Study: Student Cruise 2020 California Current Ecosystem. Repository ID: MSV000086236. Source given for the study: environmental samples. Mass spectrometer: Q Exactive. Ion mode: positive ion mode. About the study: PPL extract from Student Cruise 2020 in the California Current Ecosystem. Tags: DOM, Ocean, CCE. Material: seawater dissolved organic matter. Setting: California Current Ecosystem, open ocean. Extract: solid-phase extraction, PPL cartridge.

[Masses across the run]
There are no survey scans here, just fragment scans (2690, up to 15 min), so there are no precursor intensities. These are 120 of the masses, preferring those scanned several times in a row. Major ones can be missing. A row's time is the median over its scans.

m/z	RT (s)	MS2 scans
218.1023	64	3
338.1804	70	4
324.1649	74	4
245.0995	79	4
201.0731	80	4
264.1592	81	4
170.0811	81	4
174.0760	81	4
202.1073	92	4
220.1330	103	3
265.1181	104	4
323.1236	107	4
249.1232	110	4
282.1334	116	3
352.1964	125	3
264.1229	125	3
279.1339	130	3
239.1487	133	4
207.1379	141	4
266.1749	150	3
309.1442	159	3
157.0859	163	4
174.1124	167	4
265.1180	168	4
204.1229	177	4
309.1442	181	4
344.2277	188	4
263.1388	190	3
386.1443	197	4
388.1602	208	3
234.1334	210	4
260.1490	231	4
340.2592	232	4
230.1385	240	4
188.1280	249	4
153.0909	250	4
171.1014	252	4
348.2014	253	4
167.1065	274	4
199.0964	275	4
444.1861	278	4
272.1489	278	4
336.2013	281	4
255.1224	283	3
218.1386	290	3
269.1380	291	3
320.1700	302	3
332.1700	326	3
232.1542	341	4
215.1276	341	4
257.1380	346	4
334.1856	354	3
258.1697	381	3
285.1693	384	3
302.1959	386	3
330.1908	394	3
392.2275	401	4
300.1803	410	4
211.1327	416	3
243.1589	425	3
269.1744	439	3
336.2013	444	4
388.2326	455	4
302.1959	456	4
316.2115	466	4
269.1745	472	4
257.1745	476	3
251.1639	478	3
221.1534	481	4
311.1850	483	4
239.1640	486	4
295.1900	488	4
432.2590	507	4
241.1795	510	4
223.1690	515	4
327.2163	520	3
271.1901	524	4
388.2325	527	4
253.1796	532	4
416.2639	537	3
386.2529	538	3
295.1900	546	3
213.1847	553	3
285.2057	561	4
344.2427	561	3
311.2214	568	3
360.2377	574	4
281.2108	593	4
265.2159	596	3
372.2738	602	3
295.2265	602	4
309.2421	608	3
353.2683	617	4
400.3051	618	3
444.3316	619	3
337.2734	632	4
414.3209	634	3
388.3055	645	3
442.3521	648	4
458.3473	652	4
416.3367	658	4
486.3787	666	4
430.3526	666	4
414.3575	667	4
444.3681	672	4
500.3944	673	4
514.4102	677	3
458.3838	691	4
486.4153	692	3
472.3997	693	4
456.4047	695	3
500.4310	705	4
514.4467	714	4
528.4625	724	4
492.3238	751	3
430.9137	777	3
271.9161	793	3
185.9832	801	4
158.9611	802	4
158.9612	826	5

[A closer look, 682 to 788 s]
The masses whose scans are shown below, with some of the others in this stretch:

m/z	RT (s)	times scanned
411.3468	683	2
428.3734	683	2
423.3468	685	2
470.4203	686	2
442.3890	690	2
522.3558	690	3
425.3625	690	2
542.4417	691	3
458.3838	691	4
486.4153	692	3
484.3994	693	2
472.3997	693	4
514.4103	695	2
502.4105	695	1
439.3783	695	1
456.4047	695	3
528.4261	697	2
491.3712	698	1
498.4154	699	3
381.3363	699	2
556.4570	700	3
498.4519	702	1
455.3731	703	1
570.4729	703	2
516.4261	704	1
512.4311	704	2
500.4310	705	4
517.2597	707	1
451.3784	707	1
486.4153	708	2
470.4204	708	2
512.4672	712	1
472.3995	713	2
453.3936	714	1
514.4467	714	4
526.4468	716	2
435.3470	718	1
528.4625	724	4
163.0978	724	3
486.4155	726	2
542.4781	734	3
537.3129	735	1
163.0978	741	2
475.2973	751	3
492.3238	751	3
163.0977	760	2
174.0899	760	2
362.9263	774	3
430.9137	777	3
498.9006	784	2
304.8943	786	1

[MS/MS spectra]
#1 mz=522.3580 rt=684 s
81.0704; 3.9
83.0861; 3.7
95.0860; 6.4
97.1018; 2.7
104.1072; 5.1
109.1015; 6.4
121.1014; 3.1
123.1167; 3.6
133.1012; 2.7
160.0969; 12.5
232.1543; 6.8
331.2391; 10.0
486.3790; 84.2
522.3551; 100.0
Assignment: By mass alone: 160.0969 C7H14NO3+, 109.1015 C8H13+, 104.1072 C5H14NO+, 95.0860 C7H11+.

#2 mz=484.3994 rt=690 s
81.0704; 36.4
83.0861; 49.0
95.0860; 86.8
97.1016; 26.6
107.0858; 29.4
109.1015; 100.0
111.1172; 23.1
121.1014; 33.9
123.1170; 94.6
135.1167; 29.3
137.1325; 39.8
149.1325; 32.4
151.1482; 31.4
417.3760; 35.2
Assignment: Tentative composition C28H54NO5+.
Fragment ions:
- 81.0704 C6H9+
- 83.0861 C6H11+
- 95.0860 C7H11+
- 97.1016 C7H13+
- 107.0858 C8H11+
- 109.1015 C8H13+
- 111.1172 C8H15+
- 137.1325 C10H17+
- 149.1325 C11H17+
- 151.1482 C11H19+

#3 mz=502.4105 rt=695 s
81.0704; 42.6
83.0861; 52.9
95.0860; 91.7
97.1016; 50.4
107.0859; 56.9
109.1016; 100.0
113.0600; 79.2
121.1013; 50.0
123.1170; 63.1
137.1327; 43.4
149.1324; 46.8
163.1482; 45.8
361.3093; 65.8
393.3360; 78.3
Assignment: By mass alone: 163.1482 C12H19+, 149.1324 C11H17+, 137.1327 C10H17+, 113.0600 C6H9O2+, 109.1016 C8H13+, 107.0859 C8H11+, 97.1016 C7H13+, 95.0860 C7H11+. Tentative formulas, best first: C28H56NO6+, score 0.43.

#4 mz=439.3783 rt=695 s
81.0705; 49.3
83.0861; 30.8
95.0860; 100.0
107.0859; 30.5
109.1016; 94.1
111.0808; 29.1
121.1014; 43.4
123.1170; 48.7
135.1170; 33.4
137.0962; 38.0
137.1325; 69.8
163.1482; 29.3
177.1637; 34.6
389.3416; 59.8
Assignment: Likely formula C27H50O4 ([M+H]+, ion C27H51O4+).
Fragment ions:
- 81.0705 C6H9+
- 83.0861 C6H11+
- 95.0860 C7H11+
- 107.0859 C8H11+
- 109.1016 C8H13+
- 111.0808 C7H11O+
- 137.1325 C10H17+
- 163.1482 C12H19+
- 177.1637 C13H21+
- 389.3416 C26H45O2+

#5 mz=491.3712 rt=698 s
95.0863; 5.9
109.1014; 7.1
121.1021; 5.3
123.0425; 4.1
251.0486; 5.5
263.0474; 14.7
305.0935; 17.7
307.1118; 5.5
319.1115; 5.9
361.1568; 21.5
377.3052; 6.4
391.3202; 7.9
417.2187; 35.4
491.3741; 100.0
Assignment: By mass alone: 109.1014 C8H13+.

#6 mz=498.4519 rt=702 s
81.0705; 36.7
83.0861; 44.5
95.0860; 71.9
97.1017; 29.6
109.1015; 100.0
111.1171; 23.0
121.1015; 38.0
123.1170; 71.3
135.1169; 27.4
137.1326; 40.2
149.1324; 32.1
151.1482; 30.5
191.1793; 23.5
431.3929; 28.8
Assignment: Tentative composition C30H60NO4+.
Fragment ions:
- 81.0705 C6H9+
- 83.0861 C6H11+
- 95.0860 C7H11+
- 97.1017 C7H13+
- 109.1015 C8H13+
- 111.1171 C8H15+
- 137.1326 C10H17+
- 149.1324 C11H17+
- 151.1482 C11H19+
- 191.1793 C14H23+

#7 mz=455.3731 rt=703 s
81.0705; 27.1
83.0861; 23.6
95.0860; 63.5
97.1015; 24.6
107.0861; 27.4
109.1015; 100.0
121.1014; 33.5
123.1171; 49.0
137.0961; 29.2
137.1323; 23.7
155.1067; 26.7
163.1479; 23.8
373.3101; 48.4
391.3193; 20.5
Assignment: Likely formula C27H50O5 ([M+H]+, ion C27H51O5+).
Fragment ions:
- 81.0705 C6H9+
- 83.0861 C6H11+
- 95.0860 C7H11+
- 97.1015 C7H13+
- 107.0861 C8H11+
- 109.1015 C8H13+
- 137.1323 C10H17+
- 155.1067 C9H15O2+
- 163.1479 C12H19+
- 373.3101 C25H41O2+

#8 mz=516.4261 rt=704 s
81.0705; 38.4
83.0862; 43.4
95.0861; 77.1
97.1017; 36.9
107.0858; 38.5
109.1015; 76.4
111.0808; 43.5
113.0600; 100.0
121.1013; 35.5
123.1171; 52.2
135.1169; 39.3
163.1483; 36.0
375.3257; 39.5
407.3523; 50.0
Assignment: Tentative composition C29H58NO6+. This ion alone may not settle the call.
Fragment ions:
- 81.0705 C6H9+
- 83.0862 C6H11+
- 95.0861 C7H11+
- 97.1017 C7H13+
- 107.0858 C8H11+
- 109.1015 C8H13+
- 111.0808 C7H11O+
- 113.0600 C6H9O2+
- 163.1483 C12H19+
- 407.3523 C26H47O3+

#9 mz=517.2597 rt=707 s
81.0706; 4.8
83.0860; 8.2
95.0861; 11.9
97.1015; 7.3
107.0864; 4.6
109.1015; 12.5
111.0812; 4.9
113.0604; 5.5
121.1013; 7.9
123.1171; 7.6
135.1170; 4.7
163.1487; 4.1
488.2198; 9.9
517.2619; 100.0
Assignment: By mass alone: 163.1487 C12H19+, 109.1015 C8H13+, 97.1015 C7H13+, 83.0860 C6H11+.

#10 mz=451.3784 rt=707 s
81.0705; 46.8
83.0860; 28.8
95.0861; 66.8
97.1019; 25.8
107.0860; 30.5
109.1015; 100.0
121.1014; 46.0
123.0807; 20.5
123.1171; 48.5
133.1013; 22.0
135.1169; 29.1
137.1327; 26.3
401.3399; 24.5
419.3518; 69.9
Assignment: Mass differences fit CH4O to 419.3518. By mass alone: 137.1327 C10H17+, 109.1015 C8H13+, 107.0860 C8H11+, 83.0860 C6H11+.

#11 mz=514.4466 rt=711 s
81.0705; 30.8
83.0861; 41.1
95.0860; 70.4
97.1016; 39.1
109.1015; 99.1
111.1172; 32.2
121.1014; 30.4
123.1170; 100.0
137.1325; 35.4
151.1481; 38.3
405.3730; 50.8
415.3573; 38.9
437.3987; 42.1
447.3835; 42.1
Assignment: Likely formula C30H56O5 ([M+NH4]+, ion C30H60NO5+). This scan alone may not settle the call.
Fragment ions:
- 81.0705 C6H9+
- 83.0861 C6H11+
- 95.0860 C7H11+
- 97.1016 C7H13+
- 109.1015 C8H13+
- 111.1172 C8H15+
- 137.1325 C10H17+
- 151.1481 C11H19+
- 405.3730 C27H49O2+
- 415.3573 C28H47O2+
- 437.3987 C28H53O3+ (C2H7NO2 lost)
- 447.3835 C29H51O3+

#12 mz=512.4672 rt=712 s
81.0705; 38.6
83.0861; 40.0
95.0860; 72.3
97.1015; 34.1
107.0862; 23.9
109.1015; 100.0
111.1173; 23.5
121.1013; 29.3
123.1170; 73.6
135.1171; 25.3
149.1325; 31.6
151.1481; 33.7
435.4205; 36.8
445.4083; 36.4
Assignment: Tentative composition C31H62NO4+.
Fragment ions:
- 81.0705 C6H9+
- 83.0861 C6H11+
- 95.0860 C7H11+
- 97.1015 C7H13+
- 107.0862 C8H11+
- 109.1015 C8H13+
- 111.1173 C8H15+
- 149.1325 C11H17+
- 151.1481 C11H19+
- 435.4205 C29H55O2+ (C2H7NO2 lost)

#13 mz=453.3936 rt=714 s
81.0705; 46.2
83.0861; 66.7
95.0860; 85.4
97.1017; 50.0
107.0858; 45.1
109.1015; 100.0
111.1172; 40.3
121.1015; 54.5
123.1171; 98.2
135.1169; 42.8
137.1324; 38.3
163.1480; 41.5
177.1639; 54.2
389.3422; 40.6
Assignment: Likely formula C28H52O4 ([M+H]+, ion C28H53O4+).
Fragment ions:
- 81.0705 C6H9+
- 83.0861 C6H11+
- 95.0860 C7H11+
- 97.1017 C7H13+
- 107.0858 C8H11+
- 109.1015 C8H13+
- 111.1172 C8H15+
- 137.1324 C10H17+
- 163.1480 C12H19+
- 177.1639 C13H21+
- 389.3422 C26H45O2+

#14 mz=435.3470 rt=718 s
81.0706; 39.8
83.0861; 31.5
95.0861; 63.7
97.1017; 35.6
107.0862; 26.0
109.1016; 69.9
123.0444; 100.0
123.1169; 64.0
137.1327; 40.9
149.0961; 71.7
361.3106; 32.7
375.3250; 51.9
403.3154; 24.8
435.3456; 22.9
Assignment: Tentative composition C27H47O4+.
Fragment ions:
- 81.0706 C6H9+
- 83.0861 C6H11+
- 95.0861 C7H11+
- 97.1017 C7H13+
- 107.0862 C8H11+
- 109.1016 C8H13+
- 123.0444 C7H7O2+
- 137.1327 C10H17+
- 149.0961 C10H13O+
- 361.3106 C24H41O2+ (C3H6O2 lost)
- 375.3250 C25H43O2+ (C2H4O2 lost)
- 435.3456 C27H47O4+ precursor

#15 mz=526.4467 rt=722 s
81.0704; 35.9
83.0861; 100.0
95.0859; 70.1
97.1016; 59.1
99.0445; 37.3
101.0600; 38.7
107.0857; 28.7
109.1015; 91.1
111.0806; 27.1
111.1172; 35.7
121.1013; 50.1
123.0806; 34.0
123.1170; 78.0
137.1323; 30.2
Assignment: By mass alone: 137.1323 C10H17+, 111.1172 C8H15+, 111.0806 C7H11O+, 109.1015 C8H13+, 107.0857 C8H11+, 101.0600 C5H9O2+, 99.0445 C5H7O2+, 97.1016 C7H13+, 95.0859 C7H11+.

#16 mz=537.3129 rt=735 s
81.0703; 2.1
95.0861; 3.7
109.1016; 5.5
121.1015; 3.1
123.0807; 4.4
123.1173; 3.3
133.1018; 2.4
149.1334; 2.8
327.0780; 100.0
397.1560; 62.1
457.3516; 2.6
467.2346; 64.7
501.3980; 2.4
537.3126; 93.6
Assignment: Likely formula C33H45O4P ([M+H]+, ion C33H46O4P+).
Possible structures for C33H45O4P [M+H]+ (probability):
- tris[4-(2-methylbutan-2-yl)phenyl] phosphate, CCC(C)(C)c1ccc(OP(=O)(Oc2ccc(C(C)(C)CC)cc2)Oc2ccc(C(C)(C)CC)cc2)cc1: 49%
- tris[2-(2-methylbutan-2-yl)phenyl] phosphate, CCC(C)(C)c1ccccc1OP(=O)(Oc1ccccc1C(C)(C)CC)Oc1ccccc1C(C)(C)CC: 3%
- tris(4-pentan-3-ylphenyl) phosphate, CCC(CC)c1ccc(OP(=O)(Oc2ccc(C(CC)CC)cc2)Oc2ccc(C(CC)CC)cc2)cc1: 3%
- other: 45%
Fragment ions:
- 109.1016 C8H13+
- 327.0780 C18H16O4P+
- 397.1560 C23H26O4P+
- 467.2346 C28H36O4P+ (C5H10 lost)
- 537.3126 C33H46O4P+ precursor

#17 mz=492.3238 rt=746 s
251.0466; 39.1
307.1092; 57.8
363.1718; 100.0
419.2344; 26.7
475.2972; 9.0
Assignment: [M+NH4]+ of C28H43O4P; best candidate, uncertain: bis(2,4-ditert-butylphenyl) hydrogen phosphate, CC(C)(C)c1ccc(OP(=O)(O)Oc2ccc(C(C)(C)C)cc2C(C)(C)C)c(C(C)(C)C)c1.
Possible structures for C28H43O4P [M+NH4]+ (probability):
- bis(2,4-ditert-butylphenyl) hydrogen phosphate, CC(C)(C)c1ccc(OP(=O)(O)Oc2ccc(C(C)(C)C)cc2C(C)(C)C)c(C(C)(C)C)c1: 64%
- bis(2,6-ditert-butylphenyl) hydrogen phosphate, CC(C)(C)c1cccc(C(C)(C)C)c1OP(=O)(O)Oc1c(C(C)(C)C)cccc1C(C)(C)C: 4%
- bis(3,5-ditert-butylphenyl) hydrogen phosphate, CC(C)(C)c1cc(OP(=O)(O)Oc2cc(C(C)(C)C)cc(C(C)(C)C)c2)cc(C(C)(C)C)c1: 3%
- other: 29%
Fragment ions:
- 251.0466 C12H12O4P+
- 307.1092 C16H20O4P+
- 363.1718 C20H28O4P+
- 419.2344 C24H36O4P+ (C4H11N lost)
- 475.2972 C28H44O4P+ (NH3 lost)

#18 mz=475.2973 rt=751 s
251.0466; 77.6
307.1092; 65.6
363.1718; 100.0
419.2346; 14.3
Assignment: Comes out with scan 17, and together they fit one molecule, C28H43O4P, as [M+NH4]+ there and [M+H]+ here. [M+H]+ of C28H43O4P; best candidate, uncertain: bis(2,4-ditert-butylphenyl) hydrogen phosphate, CC(C)(C)c1ccc(OP(=O)(O)Oc2ccc(C(C)(C)C)cc2C(C)(C)C)c(C(C)(C)C)c1. Likely class: Organic phosphoric acids and derivatives.
Possible structures for C28H43O4P [M+H]+ (probability):
- bis(2,4-ditert-butylphenyl) hydrogen phosphate, CC(C)(C)c1ccc(OP(=O)(O)Oc2ccc(C(C)(C)C)cc2C(C)(C)C)c(C(C)(C)C)c1: 59%
- other: 41%
Fragment ions:
- 251.0466 C12H12O4P+
- 307.1092 C16H20O4P+
- 363.1718 C20H28O4P+
- 419.2346 C24H36O4P+ (C4H8 lost)

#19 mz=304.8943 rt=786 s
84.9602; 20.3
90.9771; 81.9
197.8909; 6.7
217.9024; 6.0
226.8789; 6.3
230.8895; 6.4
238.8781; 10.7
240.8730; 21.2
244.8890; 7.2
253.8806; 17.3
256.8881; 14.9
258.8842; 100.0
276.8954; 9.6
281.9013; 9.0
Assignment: Reads as inorganic or metal-containing ion.

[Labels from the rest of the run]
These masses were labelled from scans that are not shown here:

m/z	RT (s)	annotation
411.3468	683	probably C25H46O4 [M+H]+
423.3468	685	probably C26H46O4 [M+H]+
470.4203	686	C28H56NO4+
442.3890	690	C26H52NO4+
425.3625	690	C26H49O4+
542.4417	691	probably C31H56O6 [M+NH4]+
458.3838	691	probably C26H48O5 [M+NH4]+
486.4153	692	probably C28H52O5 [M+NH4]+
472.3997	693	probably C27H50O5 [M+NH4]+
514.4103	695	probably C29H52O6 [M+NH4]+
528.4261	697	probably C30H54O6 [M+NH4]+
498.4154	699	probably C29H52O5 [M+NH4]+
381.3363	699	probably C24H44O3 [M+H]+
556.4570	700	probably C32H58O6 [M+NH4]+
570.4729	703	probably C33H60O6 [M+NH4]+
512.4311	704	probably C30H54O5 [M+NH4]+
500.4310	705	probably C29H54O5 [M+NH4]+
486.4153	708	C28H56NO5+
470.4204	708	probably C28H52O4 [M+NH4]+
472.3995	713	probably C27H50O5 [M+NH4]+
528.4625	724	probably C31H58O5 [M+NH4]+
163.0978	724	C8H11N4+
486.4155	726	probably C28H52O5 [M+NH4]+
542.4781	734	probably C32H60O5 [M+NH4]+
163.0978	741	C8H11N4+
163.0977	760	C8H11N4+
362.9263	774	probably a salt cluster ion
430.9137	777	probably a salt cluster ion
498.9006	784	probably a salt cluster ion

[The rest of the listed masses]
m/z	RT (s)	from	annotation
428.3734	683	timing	probably [M+NH4]+ of the molecule that gives 411.3468 (C25H46O4)
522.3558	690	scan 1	not assigned
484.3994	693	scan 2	tentatively C28H54NO5+
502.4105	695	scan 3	not assigned
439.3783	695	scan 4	probably C27H50O4 [M+H]+
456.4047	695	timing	probably [M+NH4]+ of the molecule that gives 439.3783 (C27H50O4)
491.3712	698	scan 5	not assigned
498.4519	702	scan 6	tentatively C30H60NO4+
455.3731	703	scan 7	probably C27H50O5 [M+H]+
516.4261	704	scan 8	tentatively C29H58NO6+
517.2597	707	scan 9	not assigned
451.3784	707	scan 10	not assigned
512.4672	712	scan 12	tentatively C31H62NO4+
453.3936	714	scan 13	probably C28H52O4 [M+H]+
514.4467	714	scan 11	probably C30H56O5 [M+NH4]+
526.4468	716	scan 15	not assigned
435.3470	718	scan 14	tentatively C27H47O4+
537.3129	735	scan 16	probably C33H45O4P [M+H]+
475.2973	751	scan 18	tentatively bis(2,4-ditert-butylphenyl) hydrogen phosphate, C28H43O4P [M+H]+, usually a lab contaminant
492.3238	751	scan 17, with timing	probably [M+NH4]+ of the molecule that gives 475.2973 (C28H43O4P), usually a lab contaminant
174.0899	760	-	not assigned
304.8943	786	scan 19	probably an inorganic or metal-containing ion

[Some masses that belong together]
- At 683 s, 2 masses probably come from one molecule, C25H46O4: 411.3468 [M+H]+ and 428.3734 [M+NH4]+.
- At 695 s, 2 masses probably come from one molecule, C27H50O4: 439.3783 [M+H]+ and 456.4047 [M+NH4]+.
- At 751 s, 2 masses probably come from one molecule, tentatively bis(2,4-ditert-butylphenyl) hydrogen phosphate (C28H43O4P), usually a lab contaminant: 475.2973 [M+H]+ and 492.3238 [M+NH4]+.